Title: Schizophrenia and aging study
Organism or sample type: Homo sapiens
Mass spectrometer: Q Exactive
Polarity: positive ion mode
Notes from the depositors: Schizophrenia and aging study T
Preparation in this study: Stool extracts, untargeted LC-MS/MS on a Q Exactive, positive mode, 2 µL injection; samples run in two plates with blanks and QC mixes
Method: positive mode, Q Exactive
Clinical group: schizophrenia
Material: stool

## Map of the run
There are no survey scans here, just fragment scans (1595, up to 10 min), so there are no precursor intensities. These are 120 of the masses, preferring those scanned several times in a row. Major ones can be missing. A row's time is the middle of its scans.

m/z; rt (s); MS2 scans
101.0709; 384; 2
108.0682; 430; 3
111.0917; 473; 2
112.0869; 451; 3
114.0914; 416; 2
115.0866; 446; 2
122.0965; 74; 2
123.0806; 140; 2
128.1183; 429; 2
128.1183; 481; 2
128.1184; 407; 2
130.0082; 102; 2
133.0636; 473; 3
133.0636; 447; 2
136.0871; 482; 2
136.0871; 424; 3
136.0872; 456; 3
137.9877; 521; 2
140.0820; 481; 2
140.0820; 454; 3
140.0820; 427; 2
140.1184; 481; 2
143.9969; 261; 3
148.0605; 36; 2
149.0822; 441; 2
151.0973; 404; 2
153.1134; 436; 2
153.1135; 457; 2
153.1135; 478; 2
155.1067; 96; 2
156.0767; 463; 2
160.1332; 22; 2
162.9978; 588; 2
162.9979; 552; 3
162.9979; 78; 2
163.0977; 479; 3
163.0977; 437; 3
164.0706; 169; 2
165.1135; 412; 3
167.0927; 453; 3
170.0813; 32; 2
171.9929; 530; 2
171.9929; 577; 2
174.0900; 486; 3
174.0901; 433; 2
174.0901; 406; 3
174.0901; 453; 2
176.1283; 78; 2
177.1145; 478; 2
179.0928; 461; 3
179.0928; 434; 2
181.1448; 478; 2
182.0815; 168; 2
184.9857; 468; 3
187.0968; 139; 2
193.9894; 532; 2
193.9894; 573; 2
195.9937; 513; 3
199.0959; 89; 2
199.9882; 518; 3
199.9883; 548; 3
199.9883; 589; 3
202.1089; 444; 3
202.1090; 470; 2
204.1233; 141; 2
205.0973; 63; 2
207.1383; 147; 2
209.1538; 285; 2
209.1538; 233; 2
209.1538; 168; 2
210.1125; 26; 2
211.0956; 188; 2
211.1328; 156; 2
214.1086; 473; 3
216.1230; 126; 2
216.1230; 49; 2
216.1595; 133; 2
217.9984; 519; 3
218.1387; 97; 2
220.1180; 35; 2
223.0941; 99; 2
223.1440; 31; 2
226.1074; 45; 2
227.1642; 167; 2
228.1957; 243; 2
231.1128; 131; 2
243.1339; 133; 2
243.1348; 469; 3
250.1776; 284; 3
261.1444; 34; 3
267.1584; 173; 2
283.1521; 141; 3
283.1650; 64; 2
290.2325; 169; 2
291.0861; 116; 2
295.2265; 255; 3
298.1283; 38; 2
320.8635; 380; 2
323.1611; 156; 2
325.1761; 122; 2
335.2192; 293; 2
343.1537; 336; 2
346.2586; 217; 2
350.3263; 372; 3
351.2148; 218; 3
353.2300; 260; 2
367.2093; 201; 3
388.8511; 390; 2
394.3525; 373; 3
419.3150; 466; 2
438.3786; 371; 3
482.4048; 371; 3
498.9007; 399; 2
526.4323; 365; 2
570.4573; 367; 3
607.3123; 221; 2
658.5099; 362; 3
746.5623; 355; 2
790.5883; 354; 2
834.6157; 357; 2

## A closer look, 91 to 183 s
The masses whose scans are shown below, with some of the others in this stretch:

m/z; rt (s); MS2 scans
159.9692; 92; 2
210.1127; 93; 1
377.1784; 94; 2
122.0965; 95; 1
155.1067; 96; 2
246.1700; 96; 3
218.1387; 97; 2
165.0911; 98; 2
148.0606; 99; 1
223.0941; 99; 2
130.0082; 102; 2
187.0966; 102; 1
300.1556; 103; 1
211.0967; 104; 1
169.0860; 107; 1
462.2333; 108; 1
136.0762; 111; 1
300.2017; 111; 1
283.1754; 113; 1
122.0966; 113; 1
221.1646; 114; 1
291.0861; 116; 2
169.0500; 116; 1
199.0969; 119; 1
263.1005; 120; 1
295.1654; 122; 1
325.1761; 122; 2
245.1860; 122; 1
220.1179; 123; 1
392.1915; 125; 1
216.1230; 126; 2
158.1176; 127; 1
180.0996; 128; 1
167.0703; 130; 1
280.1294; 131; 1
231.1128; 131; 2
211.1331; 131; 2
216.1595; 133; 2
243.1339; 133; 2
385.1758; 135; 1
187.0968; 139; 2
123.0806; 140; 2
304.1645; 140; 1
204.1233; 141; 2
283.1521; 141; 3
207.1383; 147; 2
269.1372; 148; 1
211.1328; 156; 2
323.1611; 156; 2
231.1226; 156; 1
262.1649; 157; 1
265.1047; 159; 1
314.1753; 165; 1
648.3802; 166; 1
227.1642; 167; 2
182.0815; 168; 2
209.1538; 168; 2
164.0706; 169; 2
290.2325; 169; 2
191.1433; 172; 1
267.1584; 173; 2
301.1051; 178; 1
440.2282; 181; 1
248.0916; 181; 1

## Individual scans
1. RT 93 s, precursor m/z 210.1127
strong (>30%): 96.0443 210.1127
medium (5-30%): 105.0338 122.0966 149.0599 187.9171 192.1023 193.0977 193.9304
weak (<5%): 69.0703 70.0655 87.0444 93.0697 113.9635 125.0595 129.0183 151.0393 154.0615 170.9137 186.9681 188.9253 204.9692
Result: Ion formula C11H16NO3+; adduct and structure open.
Peak formulas, by exact mass:
- 69.0703 = C5H9+
- 70.0655 = C4H8N+
- 87.0444 = C4H7O2+
- 93.0697 = C7H9+
- 96.0443 = C5H6NO+
- 105.0338 = C7H5O+
- 122.0966 = C8H12N+ loss of C3H4O3
- 125.0595 = C7H9O2+ loss of C4H7NO
- 149.0599 = C9H9O2+ loss of C2H7NO
- 151.0393 = C8H7O3+ loss of C3H9N
- 192.1023 = C11H14NO2+ loss of H2O
- 210.1127 = C11H16NO3+ precursor
Ranked candidates for C11H15NO3 [M+H]+:
- N,N-bis(2-hydroxyethyl)benzamide, O=C(c1ccccc1)N(CCO)CCO, p=0.19
- something else, p=0.81

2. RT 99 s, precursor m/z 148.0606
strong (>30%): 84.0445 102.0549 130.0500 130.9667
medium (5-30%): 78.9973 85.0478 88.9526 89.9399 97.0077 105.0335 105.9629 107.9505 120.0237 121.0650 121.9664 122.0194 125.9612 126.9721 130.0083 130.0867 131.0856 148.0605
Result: Best structure, with high confidence: glutamic acid, NC(CCC(=O)O)C(=O)O (C5H9NO4, [M+H]+). Much of the strong signal is not assigned to this ion.

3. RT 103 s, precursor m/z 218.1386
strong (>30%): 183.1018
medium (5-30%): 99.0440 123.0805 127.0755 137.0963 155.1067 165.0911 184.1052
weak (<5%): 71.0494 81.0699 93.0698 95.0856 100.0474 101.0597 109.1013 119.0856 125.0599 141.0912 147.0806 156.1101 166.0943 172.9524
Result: C10H20NO4+; most likely C10H16O4 as [M+NH4]+. No structure assigned.
Peak formulas, by exact mass:
- 99.0440 = C5H7O2+
- 123.0805 = C8H11O+
- 127.0755 = C7H11O2+ loss of C3H9NO2
- 137.0963 = C9H13O+
- 155.1067 = C9H15O2+ loss of CH5NO2
- 165.0911 = C10H13O2+ loss of 2 H2O + NH3
- 183.1018 = C10H15O3+ loss of H2O + NH3
Ranked candidates for C10H16O4 [M+NH4]+:
- 6,9-dioxo-decanoic acid, CC(=O)CCC(=O)CCCCC(=O)O, p=0.18
- something else, p=0.82

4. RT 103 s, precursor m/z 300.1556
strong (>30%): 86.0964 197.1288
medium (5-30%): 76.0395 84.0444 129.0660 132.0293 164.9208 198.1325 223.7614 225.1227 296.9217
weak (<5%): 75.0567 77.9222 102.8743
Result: C13H22N3O5+; most likely C13H21N3O5 as [M+H]+. No structure assigned.
Peak formulas, by exact mass:
- 76.0395 = C2H6NO2+
- 84.0444 = C4H6NO+
- 86.0964 = C5H12N+
- 129.0660 = C5H9N2O2+
- 132.0293 = C4H6NO4+
- 197.1288 = C10H17N2O2+
- 225.1227 = C11H17N2O3+ loss of C2H5NO2

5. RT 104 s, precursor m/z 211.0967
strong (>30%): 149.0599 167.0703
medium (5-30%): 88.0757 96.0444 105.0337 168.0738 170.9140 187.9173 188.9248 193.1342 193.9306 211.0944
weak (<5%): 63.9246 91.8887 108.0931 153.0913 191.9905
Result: Ion formula probably C11H15O4+.
Peak formulas, by exact mass:
- 105.0337 = C7H5O+
- 149.0599 = C9H9O2+ loss of C2H6O2
- 153.0913 = C9H13O2+ loss of C2H2O2
- 167.0703 = C9H11O3+ loss of C2H4O
- 211.0944 = C11H15O4+ precursor

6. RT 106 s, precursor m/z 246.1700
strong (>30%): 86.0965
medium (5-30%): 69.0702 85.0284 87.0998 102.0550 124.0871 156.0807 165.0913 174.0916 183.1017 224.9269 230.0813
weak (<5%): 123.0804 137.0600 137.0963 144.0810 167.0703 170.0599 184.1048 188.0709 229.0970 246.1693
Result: Ion formula C12H24NO4+; adduct and structure open.
Peak formulas, by exact mass:
- 69.0702 = C5H9+
- 85.0284 = C4H5O2+
- 86.0965 = C5H12N+
- 102.0550 = C4H8NO2+
- 165.0913 = C10H13O2+
- 183.1017 = C10H15O3+
- 246.1693 = C12H24NO4+ precursor

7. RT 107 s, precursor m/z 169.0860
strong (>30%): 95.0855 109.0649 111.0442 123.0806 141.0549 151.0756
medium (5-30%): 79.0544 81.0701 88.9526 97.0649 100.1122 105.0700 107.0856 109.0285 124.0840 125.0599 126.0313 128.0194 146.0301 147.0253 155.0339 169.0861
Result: Ion formula C9H13O3+; adduct and structure open.
Peak formulas, by exact mass:
- 79.0544 = C6H7+ loss of C3H6O3
- 81.0701 = C6H9+ loss of C3H4O3
- 95.0855 = C7H11+ loss of C2H2O3
- 97.0649 = C6H9O+ loss of C3H4O2
- 105.0700 = C8H9+ loss of CH2O2 + H2O
- 107.0856 = C8H11+ loss of CH2O3
- 109.0285 = C6H5O2+ loss of C3H8O
- 109.0649 = C7H9O+ loss of C2H4O2
- 111.0442 = C6H7O2+ loss of C3H6O
- 123.0806 = C8H11O+ loss of CH2O2
- 125.0599 = C7H9O2+ loss of C2H4O
- 126.0313 = C6H6O3+•
- 141.0549 = C7H9O3+ loss of C2H4
- 151.0756 = C9H11O2+ loss of H2O
- 169.0861 = C9H13O3+ precursor

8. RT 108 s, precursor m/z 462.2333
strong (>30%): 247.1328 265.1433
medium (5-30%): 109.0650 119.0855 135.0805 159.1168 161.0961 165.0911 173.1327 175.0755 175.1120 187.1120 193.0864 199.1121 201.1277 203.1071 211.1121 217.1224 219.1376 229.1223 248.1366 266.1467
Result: C21H36NO10+; most likely C21H32O10 as [M+NH4]+. No structure assigned.
Peak formulas, by exact mass:
- 109.0650 = C7H9O+
- 119.0855 = C9H11+
- 135.0805 = C9H11O+
- 159.1168 = C12H15+
- 161.0961 = C11H13O+
- 165.0911 = C10H13O2+
- 173.1327 = C13H17+
- 175.0755 = C11H11O2+
- 175.1120 = C12H15O+
- 187.1120 = C13H15O+
- 193.0864 = C11H13O3+
- 199.1121 = C14H15O+
- 201.1277 = C14H17O+
- 203.1071 = C13H15O2+
- 211.1121 = C15H15O+
- 217.1224 = C14H17O2+
- 219.1376 = C14H19O2+
- 229.1223 = C15H17O2+
- 247.1328 = C15H19O3+
- 265.1433 = C15H21O4+
Ranked candidates for C21H32O10 [M+NH4]+:
- dihydrophaseic acid 4-O-glucoside, CC(C=CC1(O)C2(C)COC1(C)CC(OC1OC(CO)C(O)C(O)C1O)C2)=CC(=O)O, p=0.27
- CC1C2(OC3OC(CO)C(O)C(O)C3O)CC34CC(=O)OC3(CC(O)C4C)C1(C)CO2, p=0.05
- something else, p=0.68

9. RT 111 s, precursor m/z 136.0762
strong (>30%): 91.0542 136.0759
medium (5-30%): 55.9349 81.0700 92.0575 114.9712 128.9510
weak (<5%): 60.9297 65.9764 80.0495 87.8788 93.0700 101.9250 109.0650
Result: Ion formula C8H10NO+; adduct and structure open.
Peak formulas, by exact mass:
- 81.0700 = C6H9+ loss of C2HNO
- 91.0542 = C7H7+ loss of CH3NO
- 93.0700 = C7H9+ loss of HNCO
- 109.0650 = C7H9O+ loss of HCN
- 136.0759 = C8H10NO+ precursor

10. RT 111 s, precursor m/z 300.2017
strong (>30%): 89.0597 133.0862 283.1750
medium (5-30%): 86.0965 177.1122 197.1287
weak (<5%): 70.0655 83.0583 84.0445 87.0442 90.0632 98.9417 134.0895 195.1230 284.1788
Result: Best structure, with high confidence: Hexaethylene glycol, OCCOCCOCCOCCOCCOCCO (C12H26O7, [M+NH4]+).
Peak formulas, by exact mass:
- 89.0597 = C4H9O2+ (*CCOCCO)
- 133.0862 = C6H13O3+ (*CCOCCOCCO)
- 283.1750 = C12H27O7+ loss of NH3
Ranked candidates for C12H26O7 [M+NH4]+:
- Hexaethylene glycol, OCCOCCOCCOCCOCCOCCO, p=0.93
- something else, p=0.07

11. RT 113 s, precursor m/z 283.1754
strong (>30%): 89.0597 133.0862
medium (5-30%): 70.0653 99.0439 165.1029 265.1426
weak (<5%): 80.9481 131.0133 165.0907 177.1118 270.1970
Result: Appears at about the same time as scan 10, and the two masses fit one molecule, C12H26O7, as [M+NH4]+ there and [M+H]+ here. Best structure, with high confidence: Hexaethylene glycol, OCCOCCOCCOCCOCCOCCO (C12H26O7, [M+H]+). Likely class: Organooxygen compounds.
Peak formulas, by exact mass:
- 89.0597 = C4H9O2+ (*CCOCCO)
- 99.0439 = C5H7O2+
- 133.0862 = C6H13O3+ (*CCOCCOCCO)
- 165.0907 = C10H13O2+
- 177.1118 = C8H17O4+ (*CCOCCOCCOCCO)
Ranked candidates for C12H26O7 [M+H]+:
- Hexaethylene glycol, OCCOCCOCCOCCOCCOCCO, p=0.92
- something else, p=0.08

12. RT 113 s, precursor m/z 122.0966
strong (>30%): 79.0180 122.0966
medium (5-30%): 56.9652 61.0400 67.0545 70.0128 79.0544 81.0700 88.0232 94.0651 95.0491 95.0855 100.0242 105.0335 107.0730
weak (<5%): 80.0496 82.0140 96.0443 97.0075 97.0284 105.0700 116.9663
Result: Ion formula probably C8H12N+. The call may need more than this one scan. Much of the strong signal is not assigned to this ion.

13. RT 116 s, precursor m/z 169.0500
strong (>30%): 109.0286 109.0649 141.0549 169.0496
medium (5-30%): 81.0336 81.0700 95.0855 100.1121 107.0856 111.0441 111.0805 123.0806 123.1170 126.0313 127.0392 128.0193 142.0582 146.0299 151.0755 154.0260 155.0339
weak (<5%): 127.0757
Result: C8H9O4+; most likely C8H8O4 as [M+H]+. No structure assigned.
Peak formulas, by exact mass:
- 81.0336 = C5H5O+ loss of C3H4O3
- 81.0700 = C6H9+ loss of C2O4
- 109.0286 = C6H5O2+ loss of C2H4O2
- 111.0441 = C6H7O2+ loss of C2H2O2
- 126.0313 = C6H6O3+•
- 127.0392 = C6H7O3+ loss of C2H2O
- 141.0549 = C7H9O3+ loss of CO
- 155.0339 = C7H7O4+ loss of CH2
- 169.0496 = C8H9O4+ precursor
Ranked candidates for C8H8O4 [M+H]+:
- 2,6-Dimethoxyquinone, COC1=CC(=O)C=C(OC)C1=O, p=0.25
- 2,5-Dimethoxy-1,4-benzoquinone, COC1=CC(=O)C(OC)=CC1=O, p=0.19
- 2,3-Dimethoxy-1,4-benzoquinone, COC1=C(OC)C(=O)C=CC1=O, p=0.07
- 4,5-dimethoxycyclohexa-3,5-diene-1,2-dione, COC1=CC(=O)C(=O)C=C1OC, p=0.04
- 3,5-dimethoxycyclohexa-3,5-diene-1,2-dione, COC1=CC(=O)C(=O)C(OC)=C1, p=0.03
- something else, p=0.42

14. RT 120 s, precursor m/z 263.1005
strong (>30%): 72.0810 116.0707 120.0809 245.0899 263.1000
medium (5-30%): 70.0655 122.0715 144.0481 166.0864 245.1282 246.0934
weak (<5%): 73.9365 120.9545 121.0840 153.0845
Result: Tentative formulas, best first: C11H16N2NaO4+ 0.28. Losses from the precursor: H2O to 245.0899. By mass alone: 122.0715 C6H8N3+, 120.0809 C8H10N+, 116.0707 C5H10NO2+, 72.0810 C4H10N+, 70.0655 C4H8N+. Commonly read as 120.0809 (phenylalanine immonium), 70.0655 (proline immonium), though other structures fit.

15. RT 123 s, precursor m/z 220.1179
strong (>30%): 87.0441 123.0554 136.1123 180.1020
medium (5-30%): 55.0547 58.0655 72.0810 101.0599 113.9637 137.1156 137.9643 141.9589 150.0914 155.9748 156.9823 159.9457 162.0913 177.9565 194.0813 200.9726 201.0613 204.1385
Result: Ion formula C9H18NO5+; adduct and structure open.

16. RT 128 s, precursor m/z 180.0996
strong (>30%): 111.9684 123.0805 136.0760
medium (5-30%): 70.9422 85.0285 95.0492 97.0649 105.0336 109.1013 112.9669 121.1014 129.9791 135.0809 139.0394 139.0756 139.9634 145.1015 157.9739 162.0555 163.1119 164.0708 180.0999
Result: Ion formula C8H15NNaO2+; adduct and structure open. Another ion of the same compound would help confirm this. Much of the strong signal is not assigned to this ion.

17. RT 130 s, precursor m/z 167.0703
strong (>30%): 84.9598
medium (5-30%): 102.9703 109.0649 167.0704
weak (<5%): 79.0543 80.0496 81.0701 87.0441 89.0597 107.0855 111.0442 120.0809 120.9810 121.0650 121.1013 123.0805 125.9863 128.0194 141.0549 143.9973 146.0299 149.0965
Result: Ion formula C9H11O3+; adduct and structure open. Much of the strong signal is not assigned to this ion.

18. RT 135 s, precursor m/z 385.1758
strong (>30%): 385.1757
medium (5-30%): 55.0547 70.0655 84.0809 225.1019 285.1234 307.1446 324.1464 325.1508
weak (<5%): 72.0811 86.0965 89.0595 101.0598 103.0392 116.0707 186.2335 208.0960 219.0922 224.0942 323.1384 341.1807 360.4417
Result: Tentative formulas, best first: C21H25N2O5+ 0.76. Top candidate: [M+H]+ of C21H24N2O5. If C21H25N2O5+: peaks explained: 323.1384 C19H19N2O3+, 307.1446 C19H19N2O2+, 285.1234 C16H17N2O3+, 225.1019 C14H13N2O+, 219.0922 C15H11N2+, 208.0960 C11H14NO3+, 116.0707 C5H10NO2+, 103.0392 C4H7O3+, 101.0598 C5H9O2+, 86.0965 C5H12N+, 84.0809 C5H10N+, 72.0811 C4H10N+, 70.0655 C4H8N+, 55.0547 C4H7+.

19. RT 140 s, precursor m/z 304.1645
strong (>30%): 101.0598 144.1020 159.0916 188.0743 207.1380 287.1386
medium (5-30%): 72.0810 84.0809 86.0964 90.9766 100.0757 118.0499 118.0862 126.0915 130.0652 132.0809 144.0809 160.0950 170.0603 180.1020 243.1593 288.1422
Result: Ion formula C16H22N3O3+; adduct and structure open.
Peak formulas, by exact mass:
- 72.0810 = C4H10N+
- 84.0809 = C5H10N+
- 86.0964 = C5H12N+
- 100.0757 = C5H10NO+
- 101.0598 = C5H9O2+
- 118.0499 = C4H8NO3+
- 118.0862 = C5H12NO2+
- 126.0915 = C7H12NO+
- 130.0652 = C9H8N+
- 132.0809 = C9H10N+
- 144.0809 = C10H10N+
- 144.1020 = C7H14NO2+
- 159.0916 = C10H11N2+
- 170.0603 = C11H8NO+
- 180.1020 = C10H14NO2+
- 207.1380 = C13H19O2+ loss of C3H3N3O
- 287.1386 = C16H19N2O3+ loss of NH3

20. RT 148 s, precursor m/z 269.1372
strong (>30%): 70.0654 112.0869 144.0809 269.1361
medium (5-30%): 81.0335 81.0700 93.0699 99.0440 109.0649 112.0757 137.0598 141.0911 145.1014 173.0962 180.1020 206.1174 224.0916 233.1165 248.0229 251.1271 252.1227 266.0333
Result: Losses from the precursor: H2O to 251.1271, 2 H2O to 233.1165. By mass alone: 145.1014 C11H13+, 144.0809 C10H10N+, 141.0911 C8H13O2+, 112.0869 C5H10N3+, 112.0757 C6H10NO+, 109.0649 C7H9O+, 99.0440 C5H7O2+, 93.0699 C7H9+, 81.0700 C6H9+, 81.0335 C5H5O+, 70.0654 C4H8N+. Commonly read as 70.0654 (proline immonium), though other structures fit.

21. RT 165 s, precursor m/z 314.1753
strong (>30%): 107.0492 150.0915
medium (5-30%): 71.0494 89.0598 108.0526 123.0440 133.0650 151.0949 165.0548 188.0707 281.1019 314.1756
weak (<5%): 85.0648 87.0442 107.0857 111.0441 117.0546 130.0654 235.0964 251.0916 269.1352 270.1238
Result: Ion formula C19H24NO3+; adduct and structure open. A better scan would help confirm this.
Peak formulas, by exact mass:
- 71.0494 = C4H7O+
- 107.0492 = C7H7O+
- 117.0546 = C5H9O3+
- 123.0440 = C7H7O2+
- 133.0650 = C9H9O+
- 150.0915 = C9H12NO+
- 165.0548 = C9H9O3+
- 188.0707 = C11H10NO2+
- 314.1756 = C19H24NO3+ precursor

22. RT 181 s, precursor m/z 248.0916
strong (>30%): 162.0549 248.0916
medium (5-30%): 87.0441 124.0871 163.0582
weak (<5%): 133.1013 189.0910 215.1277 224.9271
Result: Tentative formulas, best first: C13H14NO4+ 0.84. Top candidate: [M+H]+ of C13H13NO4. If C13H14NO4+: assigned ions: 162.0549 C9H8NO2+, 87.0441 C4H7O2+.

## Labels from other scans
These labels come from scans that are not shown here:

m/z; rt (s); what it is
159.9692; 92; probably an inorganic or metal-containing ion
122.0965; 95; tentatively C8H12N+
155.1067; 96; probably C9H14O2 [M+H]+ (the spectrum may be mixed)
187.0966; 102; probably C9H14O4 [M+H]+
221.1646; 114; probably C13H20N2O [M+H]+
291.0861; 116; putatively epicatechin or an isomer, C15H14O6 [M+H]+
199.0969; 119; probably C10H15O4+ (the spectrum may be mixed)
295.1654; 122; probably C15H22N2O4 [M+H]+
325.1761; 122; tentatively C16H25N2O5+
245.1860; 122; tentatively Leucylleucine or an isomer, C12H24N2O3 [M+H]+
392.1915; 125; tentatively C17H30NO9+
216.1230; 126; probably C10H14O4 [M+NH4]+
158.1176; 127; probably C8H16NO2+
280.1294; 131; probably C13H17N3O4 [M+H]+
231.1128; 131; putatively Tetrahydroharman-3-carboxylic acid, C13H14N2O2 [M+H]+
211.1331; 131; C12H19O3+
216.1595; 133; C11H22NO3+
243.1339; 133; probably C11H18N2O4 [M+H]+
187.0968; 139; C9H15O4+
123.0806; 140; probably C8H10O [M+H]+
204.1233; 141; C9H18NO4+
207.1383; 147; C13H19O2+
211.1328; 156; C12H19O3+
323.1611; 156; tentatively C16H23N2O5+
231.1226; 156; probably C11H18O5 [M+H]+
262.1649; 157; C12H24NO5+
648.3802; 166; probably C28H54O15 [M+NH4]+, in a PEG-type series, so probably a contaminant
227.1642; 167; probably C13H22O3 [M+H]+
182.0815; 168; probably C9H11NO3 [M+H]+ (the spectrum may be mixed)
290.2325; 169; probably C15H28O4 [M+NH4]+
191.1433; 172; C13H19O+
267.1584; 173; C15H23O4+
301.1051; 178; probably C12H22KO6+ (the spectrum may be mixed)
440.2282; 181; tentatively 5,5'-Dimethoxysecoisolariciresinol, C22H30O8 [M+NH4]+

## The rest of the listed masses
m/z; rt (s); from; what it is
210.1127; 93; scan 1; C11H16NO3+
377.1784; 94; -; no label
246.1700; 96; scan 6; C12H24NO4+
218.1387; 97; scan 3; probably C10H16O4 [M+NH4]+
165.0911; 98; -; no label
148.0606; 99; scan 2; likely glutamic acid, C5H9NO4 [M+H]+ (the spectrum may be mixed)
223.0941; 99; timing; probably [M+Na]+ of the molecule that gives 218.1387 (C10H16O4)
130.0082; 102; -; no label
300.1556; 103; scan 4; probably C13H21N3O5 [M+H]+
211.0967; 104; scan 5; tentatively C11H15O4+
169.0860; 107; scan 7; C9H13O3+
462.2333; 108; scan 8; probably C21H32O10 [M+NH4]+
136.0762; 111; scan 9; C8H10NO+
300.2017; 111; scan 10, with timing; probably [M+NH4]+ of the molecule that gives 283.1754 (Hexaethylene glycol), usually a lab contaminant
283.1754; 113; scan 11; Hexaethylene glycol, C12H26O7 [M+H]+, usually a lab contaminant
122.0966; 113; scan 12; tentatively C8H12N+ (the spectrum may be mixed)
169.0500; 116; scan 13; probably C8H8O4 [M+H]+
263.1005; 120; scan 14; no label
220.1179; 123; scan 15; probably C9H18NO5+
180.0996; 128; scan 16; probably C8H15NNaO2+ (the spectrum may be mixed)
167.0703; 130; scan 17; probably C9H11O3+ (the spectrum may be mixed)
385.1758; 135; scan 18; no label
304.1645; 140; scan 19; C16H22N3O3+
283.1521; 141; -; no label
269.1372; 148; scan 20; no label
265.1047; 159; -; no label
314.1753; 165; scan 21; probably C19H24NO3+
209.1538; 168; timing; probably [M+H-H2O]+ of the molecule that gives 227.1642 (C13H22O3)
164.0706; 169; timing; probably [M+H-H2O]+ of the molecule that gives 182.0815 (C9H11NO3)
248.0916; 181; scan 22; no label

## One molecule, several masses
- At 97 s, 2 masses probably come from one molecule, C10H16O4: 218.1387 [M+NH4]+ and 223.0941 [M+Na]+.
- At 113 s, 2 masses probably come from one molecule, Hexaethylene glycol (C12H26O7), usually a lab contaminant: 283.1754 [M+H]+ and 300.2017 [M+NH4]+.
- At 167 s, 2 masses probably come from one molecule, C13H22O3: 227.1642 [M+H]+ and 209.1538 [M+H-H2O]+.
- At 168 s, 2 masses probably come from one molecule, C9H11NO3: 182.0815 [M+H]+ and 164.0706 [M+H-H2O]+.